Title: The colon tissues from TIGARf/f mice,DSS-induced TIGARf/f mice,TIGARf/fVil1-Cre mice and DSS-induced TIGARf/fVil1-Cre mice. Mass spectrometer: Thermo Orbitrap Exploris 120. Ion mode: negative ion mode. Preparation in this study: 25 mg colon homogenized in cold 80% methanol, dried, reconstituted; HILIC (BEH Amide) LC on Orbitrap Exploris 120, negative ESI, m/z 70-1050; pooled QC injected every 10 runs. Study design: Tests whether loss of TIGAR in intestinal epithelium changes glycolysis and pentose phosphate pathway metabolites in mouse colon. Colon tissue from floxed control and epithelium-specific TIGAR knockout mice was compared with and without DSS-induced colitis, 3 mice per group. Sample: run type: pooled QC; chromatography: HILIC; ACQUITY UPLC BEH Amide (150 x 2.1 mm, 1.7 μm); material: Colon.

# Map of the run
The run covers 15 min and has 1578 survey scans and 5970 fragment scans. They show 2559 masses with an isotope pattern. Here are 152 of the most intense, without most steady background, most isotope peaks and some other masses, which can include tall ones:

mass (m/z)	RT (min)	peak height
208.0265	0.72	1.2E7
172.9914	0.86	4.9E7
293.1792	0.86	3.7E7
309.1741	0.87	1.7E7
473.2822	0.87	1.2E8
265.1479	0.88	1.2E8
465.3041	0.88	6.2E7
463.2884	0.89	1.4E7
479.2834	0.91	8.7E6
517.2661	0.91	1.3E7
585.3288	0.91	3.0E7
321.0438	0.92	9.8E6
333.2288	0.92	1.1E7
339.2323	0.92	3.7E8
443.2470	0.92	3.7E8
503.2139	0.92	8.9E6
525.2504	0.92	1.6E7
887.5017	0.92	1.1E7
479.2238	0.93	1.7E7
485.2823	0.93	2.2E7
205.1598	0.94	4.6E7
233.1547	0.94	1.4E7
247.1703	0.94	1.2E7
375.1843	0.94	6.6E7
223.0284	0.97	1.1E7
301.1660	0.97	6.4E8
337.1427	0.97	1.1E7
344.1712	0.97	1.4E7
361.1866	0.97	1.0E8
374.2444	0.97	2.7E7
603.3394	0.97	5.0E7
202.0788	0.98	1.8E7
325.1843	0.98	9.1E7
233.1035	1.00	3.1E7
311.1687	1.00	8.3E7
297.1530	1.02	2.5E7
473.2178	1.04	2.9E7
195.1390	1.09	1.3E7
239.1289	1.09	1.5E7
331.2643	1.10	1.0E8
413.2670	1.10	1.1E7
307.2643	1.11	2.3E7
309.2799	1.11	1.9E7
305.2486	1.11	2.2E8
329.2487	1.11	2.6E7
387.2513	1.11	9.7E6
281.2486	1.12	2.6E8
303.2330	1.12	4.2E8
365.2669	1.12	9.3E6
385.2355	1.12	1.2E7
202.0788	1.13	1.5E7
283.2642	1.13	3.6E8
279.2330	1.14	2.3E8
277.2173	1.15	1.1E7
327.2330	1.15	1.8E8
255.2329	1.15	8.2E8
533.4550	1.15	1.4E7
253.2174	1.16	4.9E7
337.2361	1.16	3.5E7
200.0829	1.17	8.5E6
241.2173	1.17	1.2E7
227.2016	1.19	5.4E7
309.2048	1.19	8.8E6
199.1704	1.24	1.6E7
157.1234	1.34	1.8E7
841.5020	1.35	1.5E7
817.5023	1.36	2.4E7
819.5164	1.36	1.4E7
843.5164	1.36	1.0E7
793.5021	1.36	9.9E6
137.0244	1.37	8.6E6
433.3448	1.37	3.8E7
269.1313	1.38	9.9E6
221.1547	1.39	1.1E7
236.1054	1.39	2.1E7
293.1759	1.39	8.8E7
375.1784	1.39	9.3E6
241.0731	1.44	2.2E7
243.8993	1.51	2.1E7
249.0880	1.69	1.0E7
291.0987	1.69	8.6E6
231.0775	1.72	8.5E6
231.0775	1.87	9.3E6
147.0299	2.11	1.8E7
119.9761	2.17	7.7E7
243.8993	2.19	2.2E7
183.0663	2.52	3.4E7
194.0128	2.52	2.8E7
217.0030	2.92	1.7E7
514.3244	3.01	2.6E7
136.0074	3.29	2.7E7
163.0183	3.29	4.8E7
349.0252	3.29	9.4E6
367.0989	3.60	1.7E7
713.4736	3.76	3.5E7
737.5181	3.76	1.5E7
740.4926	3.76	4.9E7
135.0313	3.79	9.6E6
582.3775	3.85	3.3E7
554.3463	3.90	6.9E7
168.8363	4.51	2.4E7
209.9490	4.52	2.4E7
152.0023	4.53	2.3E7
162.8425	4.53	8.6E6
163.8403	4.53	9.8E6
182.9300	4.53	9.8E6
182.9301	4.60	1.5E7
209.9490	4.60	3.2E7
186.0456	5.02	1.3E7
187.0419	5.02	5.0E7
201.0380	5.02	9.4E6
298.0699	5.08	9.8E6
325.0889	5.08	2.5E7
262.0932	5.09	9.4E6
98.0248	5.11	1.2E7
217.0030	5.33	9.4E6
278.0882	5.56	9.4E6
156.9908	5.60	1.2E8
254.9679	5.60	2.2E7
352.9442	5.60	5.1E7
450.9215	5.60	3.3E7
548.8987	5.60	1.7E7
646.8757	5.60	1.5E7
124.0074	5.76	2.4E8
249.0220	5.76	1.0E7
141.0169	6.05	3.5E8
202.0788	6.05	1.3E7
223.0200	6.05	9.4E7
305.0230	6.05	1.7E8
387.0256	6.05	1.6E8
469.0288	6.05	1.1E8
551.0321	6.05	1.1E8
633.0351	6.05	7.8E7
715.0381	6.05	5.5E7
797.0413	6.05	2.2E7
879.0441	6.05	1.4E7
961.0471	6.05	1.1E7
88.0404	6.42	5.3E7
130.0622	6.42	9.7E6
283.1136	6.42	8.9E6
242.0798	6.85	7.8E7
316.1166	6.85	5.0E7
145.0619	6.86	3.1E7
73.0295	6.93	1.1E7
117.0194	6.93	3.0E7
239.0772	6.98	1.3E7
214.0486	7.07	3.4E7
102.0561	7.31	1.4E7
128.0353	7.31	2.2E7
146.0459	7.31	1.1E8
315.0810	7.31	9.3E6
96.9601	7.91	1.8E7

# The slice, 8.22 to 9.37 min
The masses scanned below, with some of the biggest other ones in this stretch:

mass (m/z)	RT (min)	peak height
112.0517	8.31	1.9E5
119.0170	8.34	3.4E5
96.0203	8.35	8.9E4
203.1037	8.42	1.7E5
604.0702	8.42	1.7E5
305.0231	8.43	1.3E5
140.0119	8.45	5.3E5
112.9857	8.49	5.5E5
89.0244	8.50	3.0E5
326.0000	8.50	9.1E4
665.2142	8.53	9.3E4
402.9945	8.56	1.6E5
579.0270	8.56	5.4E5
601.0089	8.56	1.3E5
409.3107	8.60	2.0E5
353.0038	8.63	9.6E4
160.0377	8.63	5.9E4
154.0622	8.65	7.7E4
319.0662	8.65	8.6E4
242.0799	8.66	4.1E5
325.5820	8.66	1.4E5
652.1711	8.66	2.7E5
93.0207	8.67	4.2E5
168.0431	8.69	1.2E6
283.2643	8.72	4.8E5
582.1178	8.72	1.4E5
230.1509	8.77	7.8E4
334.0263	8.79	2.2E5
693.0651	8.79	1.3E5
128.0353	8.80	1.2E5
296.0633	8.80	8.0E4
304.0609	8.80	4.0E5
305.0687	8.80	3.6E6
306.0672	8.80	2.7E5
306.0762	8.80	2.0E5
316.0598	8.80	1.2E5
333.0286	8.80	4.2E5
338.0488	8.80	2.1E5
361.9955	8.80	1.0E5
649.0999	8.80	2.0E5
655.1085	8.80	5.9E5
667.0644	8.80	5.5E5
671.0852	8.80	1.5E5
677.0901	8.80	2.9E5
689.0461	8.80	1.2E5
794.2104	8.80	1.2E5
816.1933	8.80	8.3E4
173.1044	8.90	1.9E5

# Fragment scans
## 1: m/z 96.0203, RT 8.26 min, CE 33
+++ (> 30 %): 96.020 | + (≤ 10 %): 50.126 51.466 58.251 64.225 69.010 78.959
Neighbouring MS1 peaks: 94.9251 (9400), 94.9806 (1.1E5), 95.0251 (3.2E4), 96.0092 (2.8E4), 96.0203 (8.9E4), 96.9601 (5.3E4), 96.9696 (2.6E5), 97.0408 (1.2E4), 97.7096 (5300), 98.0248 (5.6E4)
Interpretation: C3H2N3O-; most likely C3H3N3O as [M-H]-. No structure assigned.

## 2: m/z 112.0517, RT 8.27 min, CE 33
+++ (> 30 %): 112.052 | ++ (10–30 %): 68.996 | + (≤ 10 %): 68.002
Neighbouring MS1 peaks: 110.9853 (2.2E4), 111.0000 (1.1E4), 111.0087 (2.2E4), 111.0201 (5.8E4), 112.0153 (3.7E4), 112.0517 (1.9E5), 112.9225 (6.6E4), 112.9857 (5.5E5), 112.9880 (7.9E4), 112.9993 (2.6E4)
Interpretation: Ion formula probably C4H6N3O-. This scan alone may not settle the call.

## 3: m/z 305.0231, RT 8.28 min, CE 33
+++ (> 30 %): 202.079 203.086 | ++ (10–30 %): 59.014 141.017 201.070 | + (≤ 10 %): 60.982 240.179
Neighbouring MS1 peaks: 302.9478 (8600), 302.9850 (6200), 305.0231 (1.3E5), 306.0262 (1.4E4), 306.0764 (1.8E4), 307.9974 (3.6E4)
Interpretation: Probably not a sample metabolite as such: salt cluster ion, C8H12O8Na3-. This scan alone may not settle the call.

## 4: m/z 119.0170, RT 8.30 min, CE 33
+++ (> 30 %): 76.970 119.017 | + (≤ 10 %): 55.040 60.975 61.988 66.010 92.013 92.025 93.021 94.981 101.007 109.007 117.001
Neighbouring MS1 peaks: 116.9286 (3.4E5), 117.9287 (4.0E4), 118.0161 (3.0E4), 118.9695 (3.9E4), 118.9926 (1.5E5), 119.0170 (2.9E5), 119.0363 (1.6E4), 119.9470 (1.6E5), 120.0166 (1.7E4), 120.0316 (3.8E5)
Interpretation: Likely inorganic or metal-containing ion.

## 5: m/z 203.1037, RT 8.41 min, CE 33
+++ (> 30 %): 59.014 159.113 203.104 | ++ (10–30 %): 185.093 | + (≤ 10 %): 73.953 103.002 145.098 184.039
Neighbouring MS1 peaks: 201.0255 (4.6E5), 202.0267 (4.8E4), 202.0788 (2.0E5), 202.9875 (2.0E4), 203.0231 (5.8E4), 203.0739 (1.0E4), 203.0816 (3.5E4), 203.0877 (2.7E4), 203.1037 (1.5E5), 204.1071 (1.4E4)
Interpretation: C8H15N2O4-; most likely C8H16N2O4 as [M-H]-. No structure assigned. Likely class: Carboxylic acids and derivatives. The spectrum may be mixed.
Chance of each structure for C8H16N2O4 [M-H]-: 16% CML - carboxymethyl lysine, NC(CCCCNCC(=O)O)C(=O)O | 4% 2-[4-(carboxymethylamino)butylamino]acetic acid, O=C(O)CNCCCCNCC(=O)O | 4% 2-(4-aminobutylamino)butanedioic acid, NCCCCNC(CC(=O)O)C(=O)O | 76% none of these
Peak formulas, by exact mass: 185.093 = C8H13N2O3- (H2O lost) | 159.113 = C7H15N2O2- (CO2 lost) | 145.098 = C6H13N2O2- (C2H2O2 lost) | 59.014 = C2H3O2-

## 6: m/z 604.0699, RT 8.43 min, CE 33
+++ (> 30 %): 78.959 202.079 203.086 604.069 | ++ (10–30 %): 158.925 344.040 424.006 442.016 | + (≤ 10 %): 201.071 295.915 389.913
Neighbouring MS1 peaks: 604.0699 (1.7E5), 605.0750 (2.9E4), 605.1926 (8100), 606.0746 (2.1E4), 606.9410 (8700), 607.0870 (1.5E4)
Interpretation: C16H24N5O16P2-; most likely C16H25N5O16P2 as [M-H]-. No structure assigned. Likely class: Purine nucleotides.
Peak formulas, by exact mass: 604.069 = C16H24N5O16P2- (precursor) | 442.016 = C9H18NO15P2- | 424.006 = C10H12N5O10P2- | 344.040 = C10H11N5O7P- | 78.959 = O3P-

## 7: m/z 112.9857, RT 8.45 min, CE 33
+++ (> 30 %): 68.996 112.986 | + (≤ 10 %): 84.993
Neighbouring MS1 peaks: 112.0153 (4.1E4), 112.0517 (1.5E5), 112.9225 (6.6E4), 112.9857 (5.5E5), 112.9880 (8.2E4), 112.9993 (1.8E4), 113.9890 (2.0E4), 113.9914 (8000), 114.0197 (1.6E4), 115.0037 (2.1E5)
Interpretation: [M-H]- of C2HF3O2; best candidate, uncertain: Trifluoroacetic acid, O=C(O)C(F)(F)F. Likely class: Carboxylic acids and derivatives.
Chance of each structure for C2HF3O2 [M-H]-: 57% Trifluoroacetic acid, O=C(O)C(F)(F)F | 43% none of these
Peak formulas, by exact mass: 112.986 = C2F3O2- (precursor) | 68.996 = CF3- (CO2 lost)

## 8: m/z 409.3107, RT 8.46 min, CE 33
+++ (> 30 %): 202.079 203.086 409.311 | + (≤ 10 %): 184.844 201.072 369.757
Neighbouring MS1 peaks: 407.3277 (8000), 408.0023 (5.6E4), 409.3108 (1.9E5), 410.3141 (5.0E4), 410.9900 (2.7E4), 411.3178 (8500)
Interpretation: Ion formula probably C28H41O2-.

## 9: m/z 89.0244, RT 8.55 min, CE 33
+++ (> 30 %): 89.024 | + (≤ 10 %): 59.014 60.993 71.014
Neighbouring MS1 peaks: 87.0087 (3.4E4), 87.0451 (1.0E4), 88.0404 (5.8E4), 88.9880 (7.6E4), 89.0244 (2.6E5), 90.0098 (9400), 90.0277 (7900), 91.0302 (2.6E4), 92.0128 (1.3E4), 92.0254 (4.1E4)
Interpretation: Likely Dihydroxyacetone, O=C(CO)CO or a close isomer (C3H6O3, [M-H]-).
Chance of each structure for C3H6O3 [M-H]-: 34% Dihydroxyacetone, O=C(CO)CO | 15% Lactic acid, CC(O)C(=O)O | 7% 3-hydroxypropionic acid, O=C(O)CCO | 44% none of these
Peak formulas, by exact mass: 89.024 = C3H5O3- (precursor) | 71.014 = C3H3O2- (H2O lost) | 60.993 = CHO3- (C2H4 lost) | 59.014 = C2H3O2- (CH2O lost)

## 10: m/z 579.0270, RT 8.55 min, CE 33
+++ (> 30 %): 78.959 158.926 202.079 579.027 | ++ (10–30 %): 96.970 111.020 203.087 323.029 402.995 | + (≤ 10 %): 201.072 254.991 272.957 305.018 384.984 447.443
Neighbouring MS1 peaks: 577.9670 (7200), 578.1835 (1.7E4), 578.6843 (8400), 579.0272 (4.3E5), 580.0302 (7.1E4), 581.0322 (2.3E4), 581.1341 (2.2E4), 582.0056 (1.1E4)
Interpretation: C15H21N2O18P2-; most likely C15H22N2O18P2 as [M-H]-. No structure assigned. Likely class: Pyrimidine nucleotides.
Peak formulas, by exact mass: 579.027 = C15H21N2O18P2- (precursor) | 402.995 = C9H13N2O12P2- | 384.984 = C9H11N2O11P2- | 323.029 = C9H12N2O9P- | 305.018 = C9H10N2O8P- | 254.991 = C6H8O9P- | 111.020 = C4H3N2O2- | 96.970 = H2O4P- | 78.959 = O3P-

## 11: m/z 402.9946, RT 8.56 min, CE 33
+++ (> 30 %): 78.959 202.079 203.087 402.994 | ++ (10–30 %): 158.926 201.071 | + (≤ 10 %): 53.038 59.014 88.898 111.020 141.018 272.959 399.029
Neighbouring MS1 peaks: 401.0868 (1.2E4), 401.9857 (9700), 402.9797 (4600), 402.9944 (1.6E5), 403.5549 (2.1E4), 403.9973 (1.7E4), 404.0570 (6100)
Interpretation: Elutes with scan 10, whose fragments include this mass, so it may be a piece formed before the scan. From this scan alone: Composition C9H13N2O12P2-; not identified further. Much of the strong signal is not assigned to this ion.

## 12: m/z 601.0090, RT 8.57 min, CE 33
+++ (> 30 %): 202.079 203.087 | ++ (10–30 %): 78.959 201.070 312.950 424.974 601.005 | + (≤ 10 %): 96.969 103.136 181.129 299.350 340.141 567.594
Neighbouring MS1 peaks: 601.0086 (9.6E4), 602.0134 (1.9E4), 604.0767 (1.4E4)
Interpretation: Appears at about the same time as scan 10, and the two masses fit one molecule, C15H22N2O18P2, as [M-H]- there and [M+Na-2H]- here. The ion is then C15H20N2NaO18P2-.
Peak formulas, by exact mass: 601.005 = C15H20N2NaO18P2- (precursor) | 78.959 = O3P-

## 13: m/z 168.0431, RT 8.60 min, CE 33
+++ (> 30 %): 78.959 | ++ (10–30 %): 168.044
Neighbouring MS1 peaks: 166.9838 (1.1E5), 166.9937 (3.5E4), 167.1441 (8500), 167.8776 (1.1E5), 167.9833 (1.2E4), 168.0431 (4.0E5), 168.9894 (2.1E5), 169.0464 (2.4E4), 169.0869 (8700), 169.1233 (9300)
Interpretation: C4H11NO4P-; most likely C4H12NO4P as [M-H]-. No structure assigned. Likely class: Organic phosphoric acids and derivatives. This scan alone may not settle the call.
Chance of each structure for C4H12NO4P [M-H]-: 35% Demanyl phosphate, CN(C)CCOP(=O)(O)O | 7% 3-aminobutan-2-yl dihydrogen phosphate, CC(N)C(C)OP(=O)(O)O | 58% none of these
Peak formulas, by exact mass: 168.044 = C4H11NO4P- (precursor) | 78.959 = O3P- (C4H11NO lost)

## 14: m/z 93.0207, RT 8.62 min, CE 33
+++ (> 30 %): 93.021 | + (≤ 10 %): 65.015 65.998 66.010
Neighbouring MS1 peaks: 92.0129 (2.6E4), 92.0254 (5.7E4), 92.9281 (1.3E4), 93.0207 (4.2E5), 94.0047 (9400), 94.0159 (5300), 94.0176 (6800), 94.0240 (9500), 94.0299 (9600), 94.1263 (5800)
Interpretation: C3HN4-; most likely C3H2N4 as [M-H]-. No structure assigned.

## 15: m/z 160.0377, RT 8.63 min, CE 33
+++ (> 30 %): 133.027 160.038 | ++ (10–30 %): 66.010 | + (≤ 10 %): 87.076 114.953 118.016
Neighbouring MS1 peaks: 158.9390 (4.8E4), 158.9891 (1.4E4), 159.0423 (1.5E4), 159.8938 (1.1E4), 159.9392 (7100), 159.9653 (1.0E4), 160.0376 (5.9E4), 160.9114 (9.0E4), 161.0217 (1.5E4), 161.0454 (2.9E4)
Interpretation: C5H2N7-; most likely C5H3N7 as [M-H]-. No structure assigned.
Chance of each structure for C5H3N7 [M-H]-: 13% N#CNc1nc(N)nc(C#N)n1 (in silico) | 6% [4-(cyanoamino)-1,3,5-triazin-2-yl]cyanamide, N#CNc1ncnc(NC#N)n1 | 4% N#Cc1nnc2ncnn2c1N | 3% N#Cc1nc(-n2cnnc2)n[nH]1 (in silico) | 74% none of these

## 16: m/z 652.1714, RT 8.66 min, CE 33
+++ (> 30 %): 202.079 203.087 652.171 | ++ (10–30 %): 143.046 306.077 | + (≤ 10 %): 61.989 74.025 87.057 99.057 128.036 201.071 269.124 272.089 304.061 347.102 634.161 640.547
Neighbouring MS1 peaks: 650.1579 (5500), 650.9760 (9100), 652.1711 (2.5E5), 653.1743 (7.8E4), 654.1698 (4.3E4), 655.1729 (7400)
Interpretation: Small ions: 143.046 C5H7N2O3-, 128.036 C5H6NO3-.

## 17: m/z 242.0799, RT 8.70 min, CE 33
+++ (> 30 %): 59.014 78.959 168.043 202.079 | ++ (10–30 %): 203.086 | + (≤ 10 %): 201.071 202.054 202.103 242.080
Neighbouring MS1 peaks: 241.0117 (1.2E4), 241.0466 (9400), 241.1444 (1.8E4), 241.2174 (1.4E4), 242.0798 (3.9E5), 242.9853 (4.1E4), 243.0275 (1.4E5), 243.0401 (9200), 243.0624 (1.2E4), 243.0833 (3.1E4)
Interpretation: Ion formula probably C7H17NO6P-.
Peak formulas, by exact mass: 242.080 = C7H17NO6P- (precursor) | 168.043 = C4H11NO4P- (C3H6O2 lost) | 78.959 = O3P- | 59.014 = C2H3O2-

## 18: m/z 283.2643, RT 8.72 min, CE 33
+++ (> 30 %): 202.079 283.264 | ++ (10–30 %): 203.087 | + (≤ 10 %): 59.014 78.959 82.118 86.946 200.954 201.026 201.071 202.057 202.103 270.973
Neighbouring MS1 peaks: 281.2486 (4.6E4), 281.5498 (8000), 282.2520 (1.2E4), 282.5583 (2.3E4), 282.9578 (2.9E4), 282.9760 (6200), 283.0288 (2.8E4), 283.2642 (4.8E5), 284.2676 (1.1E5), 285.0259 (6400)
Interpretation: C18H35O2-; most likely C18H36O2 as [M-H]-. No structure assigned.

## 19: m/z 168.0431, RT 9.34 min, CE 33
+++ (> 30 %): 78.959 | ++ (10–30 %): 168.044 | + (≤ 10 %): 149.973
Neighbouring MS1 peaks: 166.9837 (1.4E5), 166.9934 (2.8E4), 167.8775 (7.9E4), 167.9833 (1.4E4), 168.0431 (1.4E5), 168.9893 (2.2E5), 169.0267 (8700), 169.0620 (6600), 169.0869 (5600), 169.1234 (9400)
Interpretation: C4H11NO4P-; most likely C4H12NO4P as [M-H]-. No structure assigned.
Chance of each structure for C4H12NO4P [M-H]-: 16% Demanyl phosphate, CN(C)CCOP(=O)(O)O | 5% 3-aminobutan-2-yl dihydrogen phosphate, CC(N)C(C)OP(=O)(O)O | 79% none of these
Peak formulas, by exact mass: 168.044 = C4H11NO4P- (precursor) | 78.959 = O3P- (C4H11NO lost)

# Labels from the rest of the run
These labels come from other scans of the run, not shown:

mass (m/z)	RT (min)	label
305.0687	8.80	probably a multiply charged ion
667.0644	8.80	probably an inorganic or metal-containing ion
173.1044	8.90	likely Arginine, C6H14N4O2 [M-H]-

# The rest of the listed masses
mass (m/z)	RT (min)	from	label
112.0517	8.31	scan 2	tentatively C4H6N3O-
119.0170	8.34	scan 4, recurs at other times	probably an inorganic or metal-containing ion (perhaps background, or a peak's tail)
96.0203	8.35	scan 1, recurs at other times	probably C3H3N3O [M-H]- (perhaps background, or a peak's tail)
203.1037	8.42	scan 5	probably C8H16N2O4 [M-H]- (the spectrum may be mixed)
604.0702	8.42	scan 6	probably C16H25N5O16P2 [M-H]-
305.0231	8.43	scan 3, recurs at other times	probably a salt cluster ion (perhaps background, or a peak's tail)
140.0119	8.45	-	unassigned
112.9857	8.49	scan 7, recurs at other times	tentatively Trifluoroacetic acid, C2HF3O2 [M-H]-, usually a lab contaminant (perhaps background, or a peak's tail)
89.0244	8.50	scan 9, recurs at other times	likely Dihydroxyacetone or an isomer, C3H6O3 [M-H]- (perhaps background, or a peak's tail)
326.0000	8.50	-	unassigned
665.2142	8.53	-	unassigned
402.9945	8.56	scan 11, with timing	C9H13N2O12P2-, probably an in-source fragment of the molecule that gives 579.0270 (C15H22N2O18P2)
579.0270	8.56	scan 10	probably C15H22N2O18P2 [M-H]-
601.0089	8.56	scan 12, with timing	probably [M+Na-2H]- of the molecule that gives 579.0270 (C15H22N2O18P2)
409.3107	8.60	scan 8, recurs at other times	tentatively C28H41O2- (perhaps background, or a peak's tail)
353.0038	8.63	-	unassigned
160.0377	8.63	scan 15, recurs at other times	probably C5H3N7 [M-H]- (perhaps background, or a peak's tail)
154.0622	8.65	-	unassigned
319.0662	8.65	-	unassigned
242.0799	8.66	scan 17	tentatively C7H17NO6P-
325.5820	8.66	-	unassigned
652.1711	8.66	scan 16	unassigned
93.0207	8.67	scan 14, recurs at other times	probably C3H2N4 [M-H]- (perhaps background, or a peak's tail)
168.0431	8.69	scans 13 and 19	probably C4H12NO4P [M-H]-
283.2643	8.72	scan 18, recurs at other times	probably C18H36O2 [M-H]- (perhaps background, or a peak's tail)
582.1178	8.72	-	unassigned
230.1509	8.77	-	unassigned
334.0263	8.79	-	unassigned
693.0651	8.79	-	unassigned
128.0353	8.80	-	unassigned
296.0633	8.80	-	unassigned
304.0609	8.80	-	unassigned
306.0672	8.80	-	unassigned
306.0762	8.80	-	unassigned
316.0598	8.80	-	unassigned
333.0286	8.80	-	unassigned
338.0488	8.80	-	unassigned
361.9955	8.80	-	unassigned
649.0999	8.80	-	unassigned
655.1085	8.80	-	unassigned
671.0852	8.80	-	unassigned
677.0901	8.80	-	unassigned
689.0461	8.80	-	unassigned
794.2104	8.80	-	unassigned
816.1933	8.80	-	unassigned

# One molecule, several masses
- At 8.56 min, 3 masses probably come from one molecule, C15H22N2O18P2: 579.0270 [M-H]-, 601.0089 [M+Na-2H]- and 402.9945 fragment.